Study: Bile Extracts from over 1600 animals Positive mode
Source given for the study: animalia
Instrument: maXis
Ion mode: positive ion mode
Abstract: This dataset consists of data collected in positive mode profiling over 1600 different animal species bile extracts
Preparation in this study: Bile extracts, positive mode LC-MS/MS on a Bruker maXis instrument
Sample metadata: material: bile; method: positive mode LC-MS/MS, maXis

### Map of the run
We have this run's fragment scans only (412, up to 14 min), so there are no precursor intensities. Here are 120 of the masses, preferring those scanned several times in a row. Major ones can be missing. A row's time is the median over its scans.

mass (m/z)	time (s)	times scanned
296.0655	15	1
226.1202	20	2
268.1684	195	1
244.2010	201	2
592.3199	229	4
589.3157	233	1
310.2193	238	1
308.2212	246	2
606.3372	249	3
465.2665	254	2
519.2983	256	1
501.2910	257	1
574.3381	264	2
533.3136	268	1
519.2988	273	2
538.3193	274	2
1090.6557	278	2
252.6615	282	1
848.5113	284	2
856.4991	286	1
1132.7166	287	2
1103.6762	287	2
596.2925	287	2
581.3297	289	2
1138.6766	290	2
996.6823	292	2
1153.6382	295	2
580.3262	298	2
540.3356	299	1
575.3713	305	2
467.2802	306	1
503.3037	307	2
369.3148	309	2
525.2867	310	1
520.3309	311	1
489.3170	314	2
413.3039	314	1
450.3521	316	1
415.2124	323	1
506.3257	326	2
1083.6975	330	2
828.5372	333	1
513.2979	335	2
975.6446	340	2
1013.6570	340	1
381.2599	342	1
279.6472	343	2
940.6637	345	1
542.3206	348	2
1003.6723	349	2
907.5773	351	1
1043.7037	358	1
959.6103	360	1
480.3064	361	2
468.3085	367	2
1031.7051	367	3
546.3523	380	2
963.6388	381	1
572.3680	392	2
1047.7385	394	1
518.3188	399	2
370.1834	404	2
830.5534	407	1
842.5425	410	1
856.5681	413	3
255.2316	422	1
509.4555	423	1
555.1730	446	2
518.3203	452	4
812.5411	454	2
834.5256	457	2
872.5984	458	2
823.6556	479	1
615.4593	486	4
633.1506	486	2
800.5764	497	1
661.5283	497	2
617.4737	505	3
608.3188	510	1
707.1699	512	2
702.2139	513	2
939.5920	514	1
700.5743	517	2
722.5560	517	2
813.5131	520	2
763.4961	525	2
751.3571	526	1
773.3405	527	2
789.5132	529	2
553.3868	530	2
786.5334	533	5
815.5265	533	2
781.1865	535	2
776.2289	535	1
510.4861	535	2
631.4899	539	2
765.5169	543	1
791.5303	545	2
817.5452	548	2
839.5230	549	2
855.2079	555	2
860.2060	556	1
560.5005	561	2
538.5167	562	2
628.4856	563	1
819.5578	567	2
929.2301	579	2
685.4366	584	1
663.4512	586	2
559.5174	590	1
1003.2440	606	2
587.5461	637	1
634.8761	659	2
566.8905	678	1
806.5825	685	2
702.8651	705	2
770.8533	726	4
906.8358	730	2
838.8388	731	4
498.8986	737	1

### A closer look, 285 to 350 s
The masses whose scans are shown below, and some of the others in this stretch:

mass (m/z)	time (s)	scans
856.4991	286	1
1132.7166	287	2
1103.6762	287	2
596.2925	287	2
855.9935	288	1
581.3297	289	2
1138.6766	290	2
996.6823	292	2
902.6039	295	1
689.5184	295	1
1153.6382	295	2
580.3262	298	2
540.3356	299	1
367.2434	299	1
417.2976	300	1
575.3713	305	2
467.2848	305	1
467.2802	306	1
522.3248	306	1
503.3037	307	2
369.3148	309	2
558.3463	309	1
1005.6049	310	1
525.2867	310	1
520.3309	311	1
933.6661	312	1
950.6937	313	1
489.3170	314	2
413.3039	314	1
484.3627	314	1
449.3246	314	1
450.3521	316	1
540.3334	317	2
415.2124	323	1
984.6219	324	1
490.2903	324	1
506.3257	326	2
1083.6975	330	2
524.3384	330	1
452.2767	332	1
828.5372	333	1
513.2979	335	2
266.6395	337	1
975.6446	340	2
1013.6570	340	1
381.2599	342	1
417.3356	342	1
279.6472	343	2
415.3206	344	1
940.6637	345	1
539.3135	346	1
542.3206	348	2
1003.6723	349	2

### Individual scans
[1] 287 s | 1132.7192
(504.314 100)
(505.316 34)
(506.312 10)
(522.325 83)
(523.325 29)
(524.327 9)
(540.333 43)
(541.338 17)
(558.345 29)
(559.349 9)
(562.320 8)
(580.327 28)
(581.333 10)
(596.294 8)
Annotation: Composition C58H106N3O14S2+; not identified further. Another ion of the same compound would help confirm this. Some main peaks are unassigned, so the spectrum may be mixed.

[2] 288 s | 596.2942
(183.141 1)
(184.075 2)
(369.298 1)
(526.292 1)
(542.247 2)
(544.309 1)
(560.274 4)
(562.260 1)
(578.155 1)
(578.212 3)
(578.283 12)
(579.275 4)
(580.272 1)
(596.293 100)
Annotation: Mass differences fit H2O to 578.283, 2 H2O to 560.274. No formula scored well. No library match.

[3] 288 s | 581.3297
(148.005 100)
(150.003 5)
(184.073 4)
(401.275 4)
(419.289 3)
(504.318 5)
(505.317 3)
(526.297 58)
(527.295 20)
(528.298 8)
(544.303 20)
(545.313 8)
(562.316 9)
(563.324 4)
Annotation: C29H51NNaO7S+; most likely C29H51NO7S as [M+Na]+. No structure assigned. What was isolated is the M+1 isotope of that ion. Confidence 0.92.

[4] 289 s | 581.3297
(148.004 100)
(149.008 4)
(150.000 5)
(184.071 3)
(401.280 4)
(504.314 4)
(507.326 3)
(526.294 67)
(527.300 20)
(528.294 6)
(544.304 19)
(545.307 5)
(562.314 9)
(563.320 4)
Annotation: C29H51NNaO7S+; most likely C29H51NO7S as [M+Na]+. No structure assigned. Confidence 0.92. Likely class: Steroids and steroid derivatives. What was isolated is the M+1 isotope of that ion.

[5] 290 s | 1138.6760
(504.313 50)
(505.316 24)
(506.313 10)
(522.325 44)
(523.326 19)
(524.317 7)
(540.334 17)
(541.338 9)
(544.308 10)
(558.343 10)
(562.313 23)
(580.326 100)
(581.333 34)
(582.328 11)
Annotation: Best ion formula, uncertain: C58H102N2NaO14S2+. What was isolated is the M+1 isotope of that ion.

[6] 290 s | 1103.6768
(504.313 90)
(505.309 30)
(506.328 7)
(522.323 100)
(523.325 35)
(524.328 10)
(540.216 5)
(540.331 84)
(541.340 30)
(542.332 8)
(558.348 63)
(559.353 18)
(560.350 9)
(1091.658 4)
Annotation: Best ion formula, uncertain: C52H104NaO22+. Another ion of the same compound would help confirm this. Some main peaks are unassigned, so the spectrum may be mixed.

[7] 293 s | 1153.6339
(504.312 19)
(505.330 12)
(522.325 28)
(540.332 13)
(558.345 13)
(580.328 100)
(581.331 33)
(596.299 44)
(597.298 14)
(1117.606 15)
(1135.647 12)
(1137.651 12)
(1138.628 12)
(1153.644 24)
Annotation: Mass differences fit 2 H2O to 1117.606. Best ion formula, uncertain: C58H102KN2O14S2+. Another ion of the same compound would help confirm this. Some main peaks are unassigned, so the spectrum may be mixed.

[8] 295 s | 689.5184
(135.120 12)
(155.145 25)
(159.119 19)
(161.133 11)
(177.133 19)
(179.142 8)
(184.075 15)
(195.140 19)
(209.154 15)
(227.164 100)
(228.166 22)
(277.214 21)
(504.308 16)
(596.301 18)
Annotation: Best ion formula, uncertain: C38H73O10+. Another ion of the same compound would help confirm this.

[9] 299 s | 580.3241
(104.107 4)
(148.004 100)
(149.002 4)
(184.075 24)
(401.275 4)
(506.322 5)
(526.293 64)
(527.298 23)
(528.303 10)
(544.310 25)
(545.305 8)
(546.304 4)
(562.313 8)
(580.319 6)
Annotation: Level 3: related to the [M+Na]+ ion of (((3a,7a,14a)-3,7,14-trihydroxy-24-oxocholan-24-yl)amino)ethanesulfonic acid, CC(CCC(=O)NCCS(=O)(=O)O)C1CCC2(O)C3C(O)CC4CC(O)CCC4(C)C3CCC12C, with +C3H6 (+42.0470 Da). 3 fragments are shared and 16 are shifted. Likely C29H51NO7S, observed as [M+Na]+. The link is tentative.

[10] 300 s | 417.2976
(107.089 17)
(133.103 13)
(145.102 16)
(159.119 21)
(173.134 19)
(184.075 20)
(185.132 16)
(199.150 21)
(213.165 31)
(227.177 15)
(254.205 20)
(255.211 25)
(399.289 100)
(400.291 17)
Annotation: Best ion formula, uncertain: C26H41O4+. Confidence 0.66.

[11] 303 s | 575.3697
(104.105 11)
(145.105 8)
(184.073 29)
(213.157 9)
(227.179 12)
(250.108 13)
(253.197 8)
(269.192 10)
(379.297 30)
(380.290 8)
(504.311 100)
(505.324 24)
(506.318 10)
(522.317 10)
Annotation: [M+NH4]+ of C29H51NO7S; a weak lead is CC(CCCC(C)C1CCC2C3C(O)CC4CC(O)CCC4(C)C3CC(O)C12C)C(=O)NCCS(=O)(=O)O or something close to it. Confidence 0.50.
Structure candidates for C29H51NO7S [M+NH4]+, most likely first: 0.40 CC(CCCC(C)C1CCC2C3C(O)CC4CC(O)CCC4(C)C3CC(O)C12C)C(=O)NCCS(=O)(=O)O; 0.14 CC(CCC(=O)N(CCS(=O)(=O)O)C(C)C)C1CCC2C3C(O)CC4CC(O)CCC4(C)C3CC(O)C12C; 0.05 CC(CCCC(C)C1CCC2C3C(O)CC4CC(O)CC(O)C4(C)C3CCC12C)C(=O)NCCS(=O)(=O)O; 0.41 none of these

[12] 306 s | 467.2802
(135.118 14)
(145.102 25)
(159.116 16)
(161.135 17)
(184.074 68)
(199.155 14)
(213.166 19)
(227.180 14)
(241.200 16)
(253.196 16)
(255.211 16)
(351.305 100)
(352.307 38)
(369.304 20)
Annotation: Mass differences fit H3PO4 to 369.304. No formula scored well. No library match.

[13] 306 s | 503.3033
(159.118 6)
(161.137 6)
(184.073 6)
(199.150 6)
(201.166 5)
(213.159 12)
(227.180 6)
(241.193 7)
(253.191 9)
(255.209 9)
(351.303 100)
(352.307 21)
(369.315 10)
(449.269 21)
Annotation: Mass differences fit 3 H2O to 449.269. Composition C26H47O7S+; not identified further. A better scan would help confirm this. Some main peaks are unassigned, so the spectrum may be mixed.

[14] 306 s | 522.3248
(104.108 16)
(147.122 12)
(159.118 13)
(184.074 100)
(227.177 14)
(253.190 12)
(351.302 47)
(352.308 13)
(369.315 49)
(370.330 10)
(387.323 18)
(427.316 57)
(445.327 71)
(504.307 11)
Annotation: By mass alone: 147.122 C5H15N4O+, 104.108 C5H14NO+. No formula scored well. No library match.

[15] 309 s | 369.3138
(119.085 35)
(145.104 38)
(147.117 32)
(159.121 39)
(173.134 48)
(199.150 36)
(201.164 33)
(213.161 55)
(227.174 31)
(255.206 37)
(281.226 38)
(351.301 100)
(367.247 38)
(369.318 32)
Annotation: By mass alone: 147.117 C11H15+, 119.085 C9H11+. No formula scored well. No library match.

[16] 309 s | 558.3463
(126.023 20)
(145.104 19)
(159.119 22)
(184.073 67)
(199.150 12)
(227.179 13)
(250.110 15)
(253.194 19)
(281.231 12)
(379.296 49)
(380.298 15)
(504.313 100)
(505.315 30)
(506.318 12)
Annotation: Appears at about the same time as scan 11, and the two masses fit one molecule, C29H51NO7S, as [M+NH4]+ there and [M+H]+ here. That would make the ion C29H52NO7S+.

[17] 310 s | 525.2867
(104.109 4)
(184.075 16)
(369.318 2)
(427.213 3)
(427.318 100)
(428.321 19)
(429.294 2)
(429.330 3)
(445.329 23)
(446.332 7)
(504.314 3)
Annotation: C26H46NaO7S+; most likely C26H46O7S as [M+Na]+. No structure assigned. Confidence 0.94.

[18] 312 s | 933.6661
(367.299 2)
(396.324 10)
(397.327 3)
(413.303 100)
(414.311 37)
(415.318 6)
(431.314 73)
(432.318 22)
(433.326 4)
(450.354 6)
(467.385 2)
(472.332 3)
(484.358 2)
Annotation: Composition C54H93O12+; not identified further. Confidence 0.99.

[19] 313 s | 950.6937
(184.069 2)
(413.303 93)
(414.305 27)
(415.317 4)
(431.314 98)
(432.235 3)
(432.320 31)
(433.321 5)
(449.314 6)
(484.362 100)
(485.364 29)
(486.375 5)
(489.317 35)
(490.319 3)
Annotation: C54H96NO12+; most likely C27H46O6 as [2M+NH4]+. No structure assigned. Another ion of the same compound would help confirm this. Confidence 0.73.

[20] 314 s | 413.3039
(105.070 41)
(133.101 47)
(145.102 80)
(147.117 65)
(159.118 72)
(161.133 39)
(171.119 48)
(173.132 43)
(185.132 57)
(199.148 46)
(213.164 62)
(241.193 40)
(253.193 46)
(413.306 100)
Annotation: By mass alone: 161.133 C12H17+, 147.117 C11H15+, 133.101 C10H13+, 105.070 C8H9+. No formula scored well. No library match.

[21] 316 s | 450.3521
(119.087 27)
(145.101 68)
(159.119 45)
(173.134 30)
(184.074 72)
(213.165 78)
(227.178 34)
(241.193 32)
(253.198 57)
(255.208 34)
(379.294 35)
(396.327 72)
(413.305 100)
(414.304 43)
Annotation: No formula scored well. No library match.

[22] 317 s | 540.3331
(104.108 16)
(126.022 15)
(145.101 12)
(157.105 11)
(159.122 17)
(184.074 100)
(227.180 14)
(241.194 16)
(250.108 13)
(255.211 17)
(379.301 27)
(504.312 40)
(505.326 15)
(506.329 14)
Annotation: Mass differences fit 2 H2O to 504.312. By mass alone: 145.101 C11H13+, 104.108 C5H14NO+. Ranked ion formulas (unconfirmed): C29H50NO6S+, score 0.46. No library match.

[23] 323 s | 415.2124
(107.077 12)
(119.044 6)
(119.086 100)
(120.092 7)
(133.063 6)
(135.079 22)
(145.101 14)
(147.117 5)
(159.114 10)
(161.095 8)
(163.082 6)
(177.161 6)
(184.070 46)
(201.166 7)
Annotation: By mass alone: 147.117 C11H15+, 145.101 C11H13+, 119.086 C9H11+. No formula scored well. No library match.

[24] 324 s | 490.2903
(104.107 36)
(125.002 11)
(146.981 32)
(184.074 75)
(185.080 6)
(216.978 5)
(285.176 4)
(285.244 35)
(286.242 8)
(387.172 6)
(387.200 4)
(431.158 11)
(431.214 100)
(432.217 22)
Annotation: Level 3: C22H46NO7P | [M+Na]+ | LPC 14:0 or isomer.

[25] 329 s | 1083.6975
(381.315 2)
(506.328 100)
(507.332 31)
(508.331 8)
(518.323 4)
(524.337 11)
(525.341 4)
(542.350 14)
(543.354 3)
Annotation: Composition C58H103N2O12S2+; not identified further. Confidence 0.94.

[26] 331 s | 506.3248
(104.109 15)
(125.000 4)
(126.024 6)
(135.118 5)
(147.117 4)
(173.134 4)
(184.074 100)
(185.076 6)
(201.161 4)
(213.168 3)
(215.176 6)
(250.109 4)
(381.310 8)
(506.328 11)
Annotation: Best ion formula, uncertain: C25H49NO7P+. Confidence 0.59.

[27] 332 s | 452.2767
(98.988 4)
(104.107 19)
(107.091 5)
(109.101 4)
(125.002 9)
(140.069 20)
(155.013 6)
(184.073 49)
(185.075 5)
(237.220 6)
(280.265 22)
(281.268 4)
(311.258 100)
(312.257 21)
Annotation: Composition C21H43NO7P+; not identified further. Confidence 0.99.

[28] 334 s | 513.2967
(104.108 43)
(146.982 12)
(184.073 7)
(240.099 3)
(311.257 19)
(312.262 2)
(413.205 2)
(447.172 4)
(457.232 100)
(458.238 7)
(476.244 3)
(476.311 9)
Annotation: Mass differences fit C4H8 to 457.232. Composition C25H46NaO9+; not identified further. A better scan would help confirm this. Some main peaks are unassigned, so the spectrum may be mixed.

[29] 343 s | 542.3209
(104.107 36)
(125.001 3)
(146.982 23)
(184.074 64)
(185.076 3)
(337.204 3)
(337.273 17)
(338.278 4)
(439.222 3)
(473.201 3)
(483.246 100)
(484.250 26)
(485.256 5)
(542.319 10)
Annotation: C26H50NNaO7P+; most likely C26H50NO7P as [M+Na]+. No structure assigned. Confidence 0.98.

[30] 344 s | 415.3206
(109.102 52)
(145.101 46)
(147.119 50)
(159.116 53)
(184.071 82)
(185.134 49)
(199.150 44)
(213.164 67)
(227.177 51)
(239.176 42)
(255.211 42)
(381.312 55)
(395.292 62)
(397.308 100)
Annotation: Mass differences fit H2O to 397.308. By mass alone: 145.101 C11H13+, 109.102 C8H13+. No formula scored well. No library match.

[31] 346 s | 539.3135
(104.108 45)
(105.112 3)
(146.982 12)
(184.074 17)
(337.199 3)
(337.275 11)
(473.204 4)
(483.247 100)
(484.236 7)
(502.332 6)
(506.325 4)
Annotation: Best ion formula, uncertain: C26H48N2NaO6S+. Another ion of the same compound would help confirm this. Confidence 0.72.

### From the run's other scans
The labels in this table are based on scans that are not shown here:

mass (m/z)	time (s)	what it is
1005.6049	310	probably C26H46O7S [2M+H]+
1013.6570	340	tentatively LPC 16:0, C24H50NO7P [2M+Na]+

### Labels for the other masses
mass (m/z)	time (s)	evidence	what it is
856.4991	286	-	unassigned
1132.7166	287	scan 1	probably C58H106N3O14S2+ (the spectrum may be mixed)
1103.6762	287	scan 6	tentatively C52H104NaO22+ (the spectrum may be mixed)
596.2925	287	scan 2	unassigned
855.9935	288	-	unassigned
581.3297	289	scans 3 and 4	perhaps an isotope peak of C29H51NNaO7S+
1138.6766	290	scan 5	perhaps an isotope peak of C58H102N2NaO14S2+
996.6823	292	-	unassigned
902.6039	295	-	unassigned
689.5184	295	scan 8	tentatively C38H73O10+
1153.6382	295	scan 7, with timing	probably [2M+K]+ of the molecule that gives 580.3262 (C29H51NO7S)
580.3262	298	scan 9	probably C29H51NO7S [M+Na]+
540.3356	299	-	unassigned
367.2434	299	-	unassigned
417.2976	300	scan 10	tentatively C26H41O4+
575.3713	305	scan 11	tentatively CC(CCCC(C)C1CCC2C3C(O)CC4CC(O)CCC4(C)C3CC(O)C12C)C(=O)NCCS(=O)(=O)O or an isomer, C29H51NO7S [M+NH4]+
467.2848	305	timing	probably [M+H-2H2O]+ of the molecule that gives 1005.6049 (C26H46O7S)
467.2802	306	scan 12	unassigned
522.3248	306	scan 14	unassigned
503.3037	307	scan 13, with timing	probably [M+H]+ of the molecule that gives 525.2867 (C26H46O7S)
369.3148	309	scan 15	unassigned
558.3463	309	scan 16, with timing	probably [M+H]+ of the molecule that gives 575.3713 (C29H51NO7S)
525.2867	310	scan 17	probably C26H46O7S [M+Na]+
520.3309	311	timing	probably [M+NH4]+ of the molecule that gives 525.2867 (C26H46O7S)
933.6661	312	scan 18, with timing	probably [2M+H]+ of the molecule that gives 950.6937 (C27H46O6)
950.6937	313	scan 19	probably C27H46O6 [2M+NH4]+
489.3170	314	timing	probably [M+Na]+ of the molecule that gives 950.6937 (C27H46O6)
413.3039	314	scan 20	unassigned
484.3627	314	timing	probably [M+NH4]+ of the molecule that gives 950.6937 (C27H46O6)
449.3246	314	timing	probably [M+H-H2O]+ of the molecule that gives 950.6937 (C27H46O6)
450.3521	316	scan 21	unassigned
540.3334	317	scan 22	unassigned
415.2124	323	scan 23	unassigned
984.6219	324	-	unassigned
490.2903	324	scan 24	tentatively LPC 14:0 or an isomer, C22H46NO7P [M+Na]+
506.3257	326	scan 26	tentatively C25H49NO7P+
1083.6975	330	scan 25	C58H103N2O12S2+
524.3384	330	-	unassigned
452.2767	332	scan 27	C21H43NO7P+
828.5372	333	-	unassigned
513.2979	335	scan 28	probably C25H46NaO9+ (the spectrum may be mixed)
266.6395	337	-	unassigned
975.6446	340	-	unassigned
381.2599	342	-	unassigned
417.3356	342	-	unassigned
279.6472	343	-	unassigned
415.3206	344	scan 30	unassigned
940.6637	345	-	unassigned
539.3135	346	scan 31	tentatively C26H48N2NaO6S+
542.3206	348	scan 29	probably C26H50NO7P [M+Na]+
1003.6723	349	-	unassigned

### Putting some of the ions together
- At 298 s, 2 masses probably come from one molecule, C29H51NO7S: 580.3262 [M+Na]+ and 1153.6382 [2M+K]+.
- At 305 s, 2 masses probably come from one molecule, tentatively CC(CCCC(C)C1CCC2C3C(O)CC4CC(O)CCC4(C)C3CC(O)C12C)C(=O)NCCS(=O)(=O)O or an isomer (C29H51NO7S): 575.3713 [M+NH4]+ and 558.3463 [M+H]+.
- At 310 s, 2 masses probably come from one molecule, C26H46O7S: 1005.6049 [2M+H]+ and 467.2848 [M+H-2H2O]+.
- At 310 s, 3 masses probably come from one molecule, C26H46O7S: 525.2867 [M+Na]+, 503.3037 [M+H]+ and 520.3309 [M+NH4]+.
- At 313 s, 5 masses probably come from one molecule, C27H46O6: 950.6937 [2M+NH4]+, 489.3170 [M+Na]+, 484.3627 [M+NH4]+, 449.3246 [M+H-H2O]+ and 933.6661 [2M+H]+.